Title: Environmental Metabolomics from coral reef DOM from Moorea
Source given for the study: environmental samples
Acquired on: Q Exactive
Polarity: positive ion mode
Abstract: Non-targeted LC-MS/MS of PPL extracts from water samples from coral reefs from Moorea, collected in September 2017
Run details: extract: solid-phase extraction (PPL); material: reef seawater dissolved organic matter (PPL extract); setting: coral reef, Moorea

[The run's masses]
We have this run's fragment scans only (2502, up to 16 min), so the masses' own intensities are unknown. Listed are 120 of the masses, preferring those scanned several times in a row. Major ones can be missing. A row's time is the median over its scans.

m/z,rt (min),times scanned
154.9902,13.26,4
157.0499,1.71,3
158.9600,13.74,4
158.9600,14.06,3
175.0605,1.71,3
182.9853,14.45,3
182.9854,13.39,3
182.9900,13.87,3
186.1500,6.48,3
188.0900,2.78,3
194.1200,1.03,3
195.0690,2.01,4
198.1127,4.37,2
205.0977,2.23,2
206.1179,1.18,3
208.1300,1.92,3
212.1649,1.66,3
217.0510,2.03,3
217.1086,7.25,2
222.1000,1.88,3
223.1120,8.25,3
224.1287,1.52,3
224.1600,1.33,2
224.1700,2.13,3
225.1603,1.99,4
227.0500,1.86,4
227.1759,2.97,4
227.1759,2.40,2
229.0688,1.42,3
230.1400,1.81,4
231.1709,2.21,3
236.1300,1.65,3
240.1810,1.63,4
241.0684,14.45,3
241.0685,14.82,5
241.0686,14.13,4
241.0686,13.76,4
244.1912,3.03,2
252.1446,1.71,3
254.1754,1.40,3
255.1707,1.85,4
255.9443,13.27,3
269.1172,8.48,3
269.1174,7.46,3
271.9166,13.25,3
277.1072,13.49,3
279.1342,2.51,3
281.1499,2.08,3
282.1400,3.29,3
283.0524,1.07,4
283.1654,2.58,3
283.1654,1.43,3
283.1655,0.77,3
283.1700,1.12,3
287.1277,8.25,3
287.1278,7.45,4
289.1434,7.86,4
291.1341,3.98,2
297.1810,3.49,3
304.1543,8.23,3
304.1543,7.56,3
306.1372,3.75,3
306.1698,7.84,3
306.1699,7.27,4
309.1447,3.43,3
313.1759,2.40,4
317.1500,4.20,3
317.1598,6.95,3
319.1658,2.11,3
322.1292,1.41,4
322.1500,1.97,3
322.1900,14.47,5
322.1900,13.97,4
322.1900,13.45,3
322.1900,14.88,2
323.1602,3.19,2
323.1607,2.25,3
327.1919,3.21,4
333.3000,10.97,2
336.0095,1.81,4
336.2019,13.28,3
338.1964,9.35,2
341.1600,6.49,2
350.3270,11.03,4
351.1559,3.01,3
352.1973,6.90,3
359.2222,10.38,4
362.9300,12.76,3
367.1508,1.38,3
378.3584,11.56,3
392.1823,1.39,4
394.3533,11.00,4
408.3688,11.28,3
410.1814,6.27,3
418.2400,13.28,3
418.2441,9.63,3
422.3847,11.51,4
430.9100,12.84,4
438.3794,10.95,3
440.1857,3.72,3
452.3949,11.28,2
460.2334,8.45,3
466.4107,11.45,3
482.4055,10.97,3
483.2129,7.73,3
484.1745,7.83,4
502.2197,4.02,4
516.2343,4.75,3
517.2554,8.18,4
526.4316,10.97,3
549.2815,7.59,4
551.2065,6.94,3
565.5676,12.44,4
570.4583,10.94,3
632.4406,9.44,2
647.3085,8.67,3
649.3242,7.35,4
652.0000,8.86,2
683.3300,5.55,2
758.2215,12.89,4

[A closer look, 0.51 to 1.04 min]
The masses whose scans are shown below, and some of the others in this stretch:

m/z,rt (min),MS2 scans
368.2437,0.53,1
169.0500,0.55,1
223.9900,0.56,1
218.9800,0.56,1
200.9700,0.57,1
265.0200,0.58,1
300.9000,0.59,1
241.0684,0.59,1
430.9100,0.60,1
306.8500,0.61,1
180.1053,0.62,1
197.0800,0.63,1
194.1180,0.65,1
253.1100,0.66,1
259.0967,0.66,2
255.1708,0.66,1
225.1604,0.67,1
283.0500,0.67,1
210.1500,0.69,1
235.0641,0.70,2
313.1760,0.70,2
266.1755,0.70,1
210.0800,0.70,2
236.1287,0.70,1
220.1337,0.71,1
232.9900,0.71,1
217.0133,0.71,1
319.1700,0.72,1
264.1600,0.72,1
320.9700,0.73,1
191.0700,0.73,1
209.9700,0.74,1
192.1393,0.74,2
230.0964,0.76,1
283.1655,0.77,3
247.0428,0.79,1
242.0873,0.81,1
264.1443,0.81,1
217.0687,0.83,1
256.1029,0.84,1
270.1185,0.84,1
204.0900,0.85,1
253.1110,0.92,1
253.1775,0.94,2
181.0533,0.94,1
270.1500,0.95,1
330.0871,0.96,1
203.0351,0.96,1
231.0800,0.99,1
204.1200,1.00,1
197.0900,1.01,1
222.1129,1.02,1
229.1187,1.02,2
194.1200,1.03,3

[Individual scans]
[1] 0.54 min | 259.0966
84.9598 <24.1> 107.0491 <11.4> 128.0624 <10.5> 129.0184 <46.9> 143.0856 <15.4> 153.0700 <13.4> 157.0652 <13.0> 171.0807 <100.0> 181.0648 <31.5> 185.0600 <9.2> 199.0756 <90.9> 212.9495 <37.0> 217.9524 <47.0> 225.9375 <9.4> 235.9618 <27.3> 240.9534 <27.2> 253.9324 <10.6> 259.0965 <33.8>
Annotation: The ion is C15H15O4+. (p = 1.00).
Fragment ions:
  107.0491: C7H7O+
  128.0624: C10H8+•
  129.0184: C5H5O4+
  143.0856: C11H11+
  153.0700: C12H9+
  157.0652: C11H9O+
  171.0807: C12H11O+ (loss of C3H4O3)
  181.0648: C13H9O+ (loss of C2H6O3)
  185.0600: C12H9O2+ (loss of C3H6O2)
  199.0756: C13H11O2+ (loss of C2H4O2)
  259.0965: C15H15O4+ precursor

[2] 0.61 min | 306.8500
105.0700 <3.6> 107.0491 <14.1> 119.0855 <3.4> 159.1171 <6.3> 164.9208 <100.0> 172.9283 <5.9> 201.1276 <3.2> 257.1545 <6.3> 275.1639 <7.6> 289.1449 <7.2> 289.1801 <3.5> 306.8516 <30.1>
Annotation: No annotation.

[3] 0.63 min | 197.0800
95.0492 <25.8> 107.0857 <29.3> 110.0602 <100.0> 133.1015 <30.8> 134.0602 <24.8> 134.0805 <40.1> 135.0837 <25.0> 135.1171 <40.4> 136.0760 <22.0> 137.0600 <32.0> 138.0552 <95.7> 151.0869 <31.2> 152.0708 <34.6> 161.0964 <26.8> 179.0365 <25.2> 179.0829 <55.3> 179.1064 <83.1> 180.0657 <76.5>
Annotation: Neutral losses: C2H4O2 to 137.0600. Low-mass fragments fit 152.0708 C8H10NO2+, 151.0869 C8H11N2O+, 138.0552 C7H8NO2+, 137.0600 C8H9O2+, 136.0760 C8H10NO+, 107.0857 C8H11+, 95.0492 C6H7O+. Possible markers: 136.0760 (tyrosine immonium).

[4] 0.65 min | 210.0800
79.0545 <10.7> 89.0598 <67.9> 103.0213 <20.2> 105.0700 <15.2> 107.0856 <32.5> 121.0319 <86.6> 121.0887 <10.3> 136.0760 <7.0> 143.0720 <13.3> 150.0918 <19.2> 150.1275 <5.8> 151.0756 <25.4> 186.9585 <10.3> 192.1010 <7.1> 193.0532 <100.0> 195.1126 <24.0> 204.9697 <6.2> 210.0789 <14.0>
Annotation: The ion is C7H16NO4S+. (p = 0.93).
Fragment ions:
  79.0545: C6H7+
  89.0598: C4H9O2+
  103.0213: C4H7OS+
  121.0319: C4H9O2S+ (loss of C3H7NO2)
  193.0532: C7H13O4S+ (loss of NH3)
  210.0789: C7H16NO4S+ precursor

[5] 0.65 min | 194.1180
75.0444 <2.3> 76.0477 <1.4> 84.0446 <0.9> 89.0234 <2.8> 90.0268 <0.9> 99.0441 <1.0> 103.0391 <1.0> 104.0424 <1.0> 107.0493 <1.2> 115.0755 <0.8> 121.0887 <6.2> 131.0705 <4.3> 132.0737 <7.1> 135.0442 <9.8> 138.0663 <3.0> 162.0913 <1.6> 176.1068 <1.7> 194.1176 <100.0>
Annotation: C11H16NO2+; most likely C11H15NO2 as [M+H]+. No structure assigned. (p = 0.77).
Fragment ions:
  75.0444: C3H7O2+
  84.0446: C4H6NO+
  99.0441: C5H7O2+ (loss of C6H9N)
  107.0493: C7H7O+ (loss of C4H9NO)
  115.0755: C6H11O2+ (loss of C5H5N)
  121.0887: C8H11N+•
  135.0442: C8H7O2+ (loss of C3H9N)
  162.0913: C10H12NO+ (loss of CH4O)
  176.1068: C11H14NO+ (loss of H2O)
  194.1176: C11H16NO2+ precursor

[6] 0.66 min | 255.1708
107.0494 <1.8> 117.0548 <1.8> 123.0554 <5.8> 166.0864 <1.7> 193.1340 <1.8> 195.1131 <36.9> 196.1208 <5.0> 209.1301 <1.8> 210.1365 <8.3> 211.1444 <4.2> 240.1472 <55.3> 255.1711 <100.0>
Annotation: Best ion formula, uncertain: C13H23N2O3+. (p = 0.55).
Fragment ions:
  123.0554: C6H7N2O+
  195.1131: C10H15N2O2+ (loss of C3H8O)
  210.1365: C11H18N2O2+•
  211.1444: C11H19N2O2+ (loss of C2H4O)
  240.1472: C12H20N2O3+•
  255.1711: C13H23N2O3+ precursor

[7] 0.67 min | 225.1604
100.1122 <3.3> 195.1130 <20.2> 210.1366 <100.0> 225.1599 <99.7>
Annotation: Best ion formula, uncertain: C12H21N2O2+. (p = 0.70).
Fragment ions:
  195.1130: C10H15N2O2+ (loss of C2H6)
  210.1366: C11H18N2O2+•
  225.1599: C12H21N2O2+ precursor

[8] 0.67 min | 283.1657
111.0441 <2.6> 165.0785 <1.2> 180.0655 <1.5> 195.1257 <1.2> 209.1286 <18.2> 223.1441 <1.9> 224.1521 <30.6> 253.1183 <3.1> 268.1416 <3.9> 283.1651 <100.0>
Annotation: Best ion formula, uncertain: C14H23N2O4+. (p = 0.55).
Fragment ions:
  111.0441: C6H7O2+
  180.0655: C9H10NO3+
  209.1286: C11H17N2O2+ (loss of C3H6O2)
  223.1441: C12H19N2O2+ (loss of C2H4O2)
  224.1521: C12H20N2O2+•
  253.1183: C12H17N2O4+ (loss of C2H6)
  268.1416: C13H20N2O4+•
  283.1651: C14H23N2O4+ precursor

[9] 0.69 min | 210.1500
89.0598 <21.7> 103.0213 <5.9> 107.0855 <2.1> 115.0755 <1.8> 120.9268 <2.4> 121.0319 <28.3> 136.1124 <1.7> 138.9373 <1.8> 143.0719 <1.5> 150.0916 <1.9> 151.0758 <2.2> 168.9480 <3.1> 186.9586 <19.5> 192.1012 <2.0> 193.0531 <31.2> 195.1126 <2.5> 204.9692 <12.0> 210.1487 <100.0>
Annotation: Low-mass fragments fit 151.0758 C9H11O2+, 150.0916 C9H12NO+, 136.1124 C9H14N+, 115.0755 C6H11O2+, 107.0855 C8H11+, 89.0598 C4H9O2+. Possible markers: 89.0598 (polyethylene glycol unit).

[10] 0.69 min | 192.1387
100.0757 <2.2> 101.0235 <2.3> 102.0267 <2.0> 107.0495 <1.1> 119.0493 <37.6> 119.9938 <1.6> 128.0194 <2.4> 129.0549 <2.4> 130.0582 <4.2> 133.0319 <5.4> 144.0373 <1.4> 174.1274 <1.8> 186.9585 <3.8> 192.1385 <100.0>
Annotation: The ion is C12H18NO+. (p = 0.99).
Fragment ions:
  100.0757: C5H10NO+ (loss of C7H8)
  119.0493: C8H7O+ (loss of C4H11N)
  174.1274: C12H16N+ (loss of H2O)
  192.1385: C12H18NO+ precursor

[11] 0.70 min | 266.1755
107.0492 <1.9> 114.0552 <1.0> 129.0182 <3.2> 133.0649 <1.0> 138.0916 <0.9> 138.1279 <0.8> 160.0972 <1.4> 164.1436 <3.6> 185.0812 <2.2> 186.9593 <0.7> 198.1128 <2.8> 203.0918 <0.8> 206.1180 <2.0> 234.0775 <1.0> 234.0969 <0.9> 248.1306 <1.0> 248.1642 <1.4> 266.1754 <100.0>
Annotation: Best ion formula, uncertain: C15H24NO3+. (p = 0.81).
Fragment ions:
  107.0492: C7H7O+
  114.0552: C5H8NO2+
  133.0649: C9H9O+
  138.0916: C8H12NO+
  138.1279: C9H16N+
  160.0972: C7H14NO3+
  164.1436: C11H18N+
  198.1128: C10H16NO3+ (loss of C5H8)
  206.1180: C12H16NO2+ (loss of C3H8O)
  248.1642: C15H22NO2+ (loss of H2O)
  266.1754: C15H24NO3+ precursor

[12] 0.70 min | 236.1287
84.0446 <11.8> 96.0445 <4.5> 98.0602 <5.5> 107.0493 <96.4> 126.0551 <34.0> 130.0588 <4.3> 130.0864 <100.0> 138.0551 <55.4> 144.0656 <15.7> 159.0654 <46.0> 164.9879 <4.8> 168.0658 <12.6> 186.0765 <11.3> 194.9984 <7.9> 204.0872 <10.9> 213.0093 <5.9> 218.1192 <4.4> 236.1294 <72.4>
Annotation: C13H18NO3+; most likely C13H17NO3 as [M+H]+. No structure assigned. (p = 0.86).
Fragment ions:
  84.0446: C4H6NO+
  96.0445: C5H6NO+
  98.0602: C5H8NO+
  107.0493: C7H7O+
  126.0551: C6H8NO2+
  130.0864: C6H12NO2+
  138.0551: C7H8NO2+ (loss of C6H10O)
  144.0656: C6H10NO3+ (loss of C7H8)
  168.0658: C8H10NO3+ (loss of C5H8)
  236.1294: C13H18NO3+ precursor

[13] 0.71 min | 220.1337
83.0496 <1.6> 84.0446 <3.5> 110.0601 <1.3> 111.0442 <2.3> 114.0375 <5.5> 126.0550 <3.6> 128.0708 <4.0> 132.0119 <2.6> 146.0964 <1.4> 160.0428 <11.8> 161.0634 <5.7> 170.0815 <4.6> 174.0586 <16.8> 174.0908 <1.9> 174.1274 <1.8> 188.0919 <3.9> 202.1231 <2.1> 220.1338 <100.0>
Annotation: Best ion formula, uncertain: C13H18NO2+.

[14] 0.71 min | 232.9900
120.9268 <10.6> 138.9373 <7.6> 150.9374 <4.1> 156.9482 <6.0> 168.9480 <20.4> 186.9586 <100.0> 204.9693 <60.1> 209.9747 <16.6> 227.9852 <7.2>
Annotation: Reads as inorganic or metal-containing ion. (p = 0.80)

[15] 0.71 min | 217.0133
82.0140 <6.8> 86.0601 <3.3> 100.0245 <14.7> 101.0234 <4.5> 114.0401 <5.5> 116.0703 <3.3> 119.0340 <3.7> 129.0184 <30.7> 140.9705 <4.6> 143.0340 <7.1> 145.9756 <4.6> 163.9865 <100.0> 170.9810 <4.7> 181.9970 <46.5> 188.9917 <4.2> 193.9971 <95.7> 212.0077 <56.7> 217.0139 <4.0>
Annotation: Low-mass fragments fit 143.0340 C6H7O4+.

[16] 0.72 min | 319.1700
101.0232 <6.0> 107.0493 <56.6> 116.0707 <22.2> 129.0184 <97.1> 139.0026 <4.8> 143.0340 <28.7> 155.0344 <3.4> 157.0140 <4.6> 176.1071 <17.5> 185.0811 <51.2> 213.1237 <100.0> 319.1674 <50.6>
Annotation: Low-mass fragments fit 143.0340 C6H7O4+, 129.0184 C5H5O4+, 116.0707 C5H10NO2+, 107.0493 C7H7O+, 101.0232 C4H5O3+.

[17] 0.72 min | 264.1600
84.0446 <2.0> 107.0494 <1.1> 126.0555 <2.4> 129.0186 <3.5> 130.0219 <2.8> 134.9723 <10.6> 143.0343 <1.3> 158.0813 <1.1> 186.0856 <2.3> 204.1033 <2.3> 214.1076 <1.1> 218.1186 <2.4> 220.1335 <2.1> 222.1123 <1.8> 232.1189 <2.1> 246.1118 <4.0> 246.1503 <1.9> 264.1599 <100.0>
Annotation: Best ion formula, uncertain: C15H22NO3+. This scan alone may not settle the call.

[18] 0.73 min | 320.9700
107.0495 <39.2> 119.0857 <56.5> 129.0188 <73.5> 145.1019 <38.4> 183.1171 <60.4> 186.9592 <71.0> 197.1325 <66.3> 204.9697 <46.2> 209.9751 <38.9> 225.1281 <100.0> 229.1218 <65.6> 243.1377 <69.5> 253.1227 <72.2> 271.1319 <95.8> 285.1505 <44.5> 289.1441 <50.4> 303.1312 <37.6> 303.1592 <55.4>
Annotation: Low-mass fragments fit 119.0857 C9H11+, 107.0495 C7H7O+.

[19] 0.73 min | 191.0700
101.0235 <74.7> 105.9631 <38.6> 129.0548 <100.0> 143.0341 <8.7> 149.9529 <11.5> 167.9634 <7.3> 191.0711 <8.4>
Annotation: Low-mass fragments fit 129.0548 C6H9O3+, 101.0235 C4H5O3+.

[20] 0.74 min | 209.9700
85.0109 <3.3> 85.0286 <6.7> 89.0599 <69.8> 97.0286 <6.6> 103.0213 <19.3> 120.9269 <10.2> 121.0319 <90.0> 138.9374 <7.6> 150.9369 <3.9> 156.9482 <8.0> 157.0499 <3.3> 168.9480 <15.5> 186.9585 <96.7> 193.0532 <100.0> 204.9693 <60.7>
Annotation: Unknown.

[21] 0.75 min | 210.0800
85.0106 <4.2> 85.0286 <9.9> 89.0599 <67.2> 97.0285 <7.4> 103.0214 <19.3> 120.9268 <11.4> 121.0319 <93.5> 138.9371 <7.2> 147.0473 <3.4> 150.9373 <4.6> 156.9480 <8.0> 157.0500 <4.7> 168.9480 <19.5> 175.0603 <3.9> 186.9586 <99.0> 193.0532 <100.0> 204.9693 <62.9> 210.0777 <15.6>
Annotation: The ion is C7H16NO4S+. (p = 0.93). Likely class: Carboxylic acids and derivatives.
Fragment ions:
  85.0106: C4H5S+
  85.0286: C4H5O2+
  89.0599: C4H9O2+
  97.0285: C5H5O2+
  103.0214: C4H7OS+
  121.0319: C4H9O2S+ (loss of C3H7NO2)
  193.0532: C7H13O4S+ (loss of NH3)
  210.0777: C7H16NO4S+ precursor

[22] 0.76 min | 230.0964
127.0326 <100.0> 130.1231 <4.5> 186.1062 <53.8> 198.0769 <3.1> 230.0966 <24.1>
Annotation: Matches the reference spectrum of Ergothioneine. Formula C9H15N3O2S, ion [M+H]+, structure C[N+](C)(C)C(Cc1c[nH]c(=S)[nH]1)C(=O)[O-]. Isomers are not excluded.
Fragment ions:
  127.0326: C5H7N2S+
  186.1062: C8H16N3S+ (loss of CO2)
  230.0966: C9H16N3O2S+ precursor

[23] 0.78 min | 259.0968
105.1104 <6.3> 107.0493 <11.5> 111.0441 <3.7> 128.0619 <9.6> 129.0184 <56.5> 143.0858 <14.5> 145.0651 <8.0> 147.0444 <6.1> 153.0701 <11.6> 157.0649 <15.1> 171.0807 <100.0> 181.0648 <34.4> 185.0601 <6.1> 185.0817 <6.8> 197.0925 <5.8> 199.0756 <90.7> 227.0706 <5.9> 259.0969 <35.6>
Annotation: The ion is C15H15O4+. (p = 1.00).
Fragment ions:
  107.0493: C7H7O+
  129.0184: C5H5O4+
  143.0858: C11H11+
  145.0651: C10H9O+
  147.0444: C9H7O2+
  153.0701: C12H9+
  157.0649: C11H9O+
  171.0807: C12H11O+ (loss of C3H4O3)
  181.0648: C13H9O+ (loss of C2H6O3)
  185.0601: C12H9O2+ (loss of C3H6O2)
  199.0756: C13H11O2+ (loss of C2H4O2)
  227.0706: C14H11O3+ (loss of CH4O)
  259.0969: C15H15O4+ precursor

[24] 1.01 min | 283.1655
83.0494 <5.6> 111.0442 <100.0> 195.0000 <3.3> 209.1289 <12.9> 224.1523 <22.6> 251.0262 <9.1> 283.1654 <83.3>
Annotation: Best ion formula, uncertain: C14H23N2O4+. (p = 0.80).
Fragment ions:
  83.0494: C5H7O+
  111.0442: C6H7O2+
  209.1289: C11H17N2O2+ (loss of C3H6O2)
  224.1523: C12H20N2O2+•
  283.1654: C14H23N2O4+ precursor

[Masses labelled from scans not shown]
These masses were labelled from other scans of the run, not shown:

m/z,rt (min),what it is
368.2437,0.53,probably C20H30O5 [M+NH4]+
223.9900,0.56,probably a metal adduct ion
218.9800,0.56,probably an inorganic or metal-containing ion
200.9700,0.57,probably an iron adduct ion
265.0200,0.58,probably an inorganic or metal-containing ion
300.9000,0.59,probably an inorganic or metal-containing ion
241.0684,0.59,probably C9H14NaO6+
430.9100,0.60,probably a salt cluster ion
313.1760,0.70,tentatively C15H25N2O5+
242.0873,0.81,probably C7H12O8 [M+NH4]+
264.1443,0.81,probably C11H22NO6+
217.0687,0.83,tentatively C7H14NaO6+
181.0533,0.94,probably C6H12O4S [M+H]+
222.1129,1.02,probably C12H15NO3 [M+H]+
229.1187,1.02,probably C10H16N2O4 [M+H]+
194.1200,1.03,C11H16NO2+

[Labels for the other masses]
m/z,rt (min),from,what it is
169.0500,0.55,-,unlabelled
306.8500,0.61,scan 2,unlabelled
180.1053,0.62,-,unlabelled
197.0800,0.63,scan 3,unlabelled
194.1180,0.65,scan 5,probably C11H15NO2 [M+H]+
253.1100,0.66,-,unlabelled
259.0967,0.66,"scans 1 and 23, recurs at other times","C15H15O4+ (perhaps background, or a peak's tail)"
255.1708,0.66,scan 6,tentatively C13H23N2O3+
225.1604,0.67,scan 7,tentatively C12H21N2O2+
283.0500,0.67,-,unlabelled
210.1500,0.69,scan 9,unlabelled
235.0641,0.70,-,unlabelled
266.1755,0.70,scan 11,tentatively C15H24NO3+
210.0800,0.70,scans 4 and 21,C7H16NO4S+
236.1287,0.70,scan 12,probably C13H17NO3 [M+H]+
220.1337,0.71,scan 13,tentatively C13H18NO2+
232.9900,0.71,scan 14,probably an inorganic or metal-containing ion
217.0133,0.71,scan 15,unlabelled
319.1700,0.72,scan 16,unlabelled
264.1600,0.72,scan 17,tentatively C15H22NO3+
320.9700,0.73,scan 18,unlabelled
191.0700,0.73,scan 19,unlabelled
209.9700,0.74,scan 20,unlabelled
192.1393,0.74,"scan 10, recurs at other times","C12H18NO+ (perhaps background, or a peak's tail)"
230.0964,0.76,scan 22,"putatively Ergothioneine, C9H15N3O2S [M+H]+"
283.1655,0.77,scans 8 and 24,tentatively C14H23N2O4+
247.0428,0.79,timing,probably [M+Na]+ of the molecule that gives 242.0873 (C7H12O8)
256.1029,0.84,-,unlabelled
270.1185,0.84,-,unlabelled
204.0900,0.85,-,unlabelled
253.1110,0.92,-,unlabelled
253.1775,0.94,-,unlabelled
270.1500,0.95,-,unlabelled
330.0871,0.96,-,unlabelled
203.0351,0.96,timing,probably [M+Na]+ of the molecule that gives 181.0533 (C6H12O4S)
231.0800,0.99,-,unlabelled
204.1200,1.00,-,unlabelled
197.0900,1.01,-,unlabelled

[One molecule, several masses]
- At 0.81 min, 2 masses probably come from one molecule, C7H12O8: 242.0873 [M+NH4]+ and 247.0428 [M+Na]+.
- At 0.94 min, 2 masses probably come from one molecule, C6H12O4S: 181.0533 [M+H]+ and 203.0351 [M+Na]+.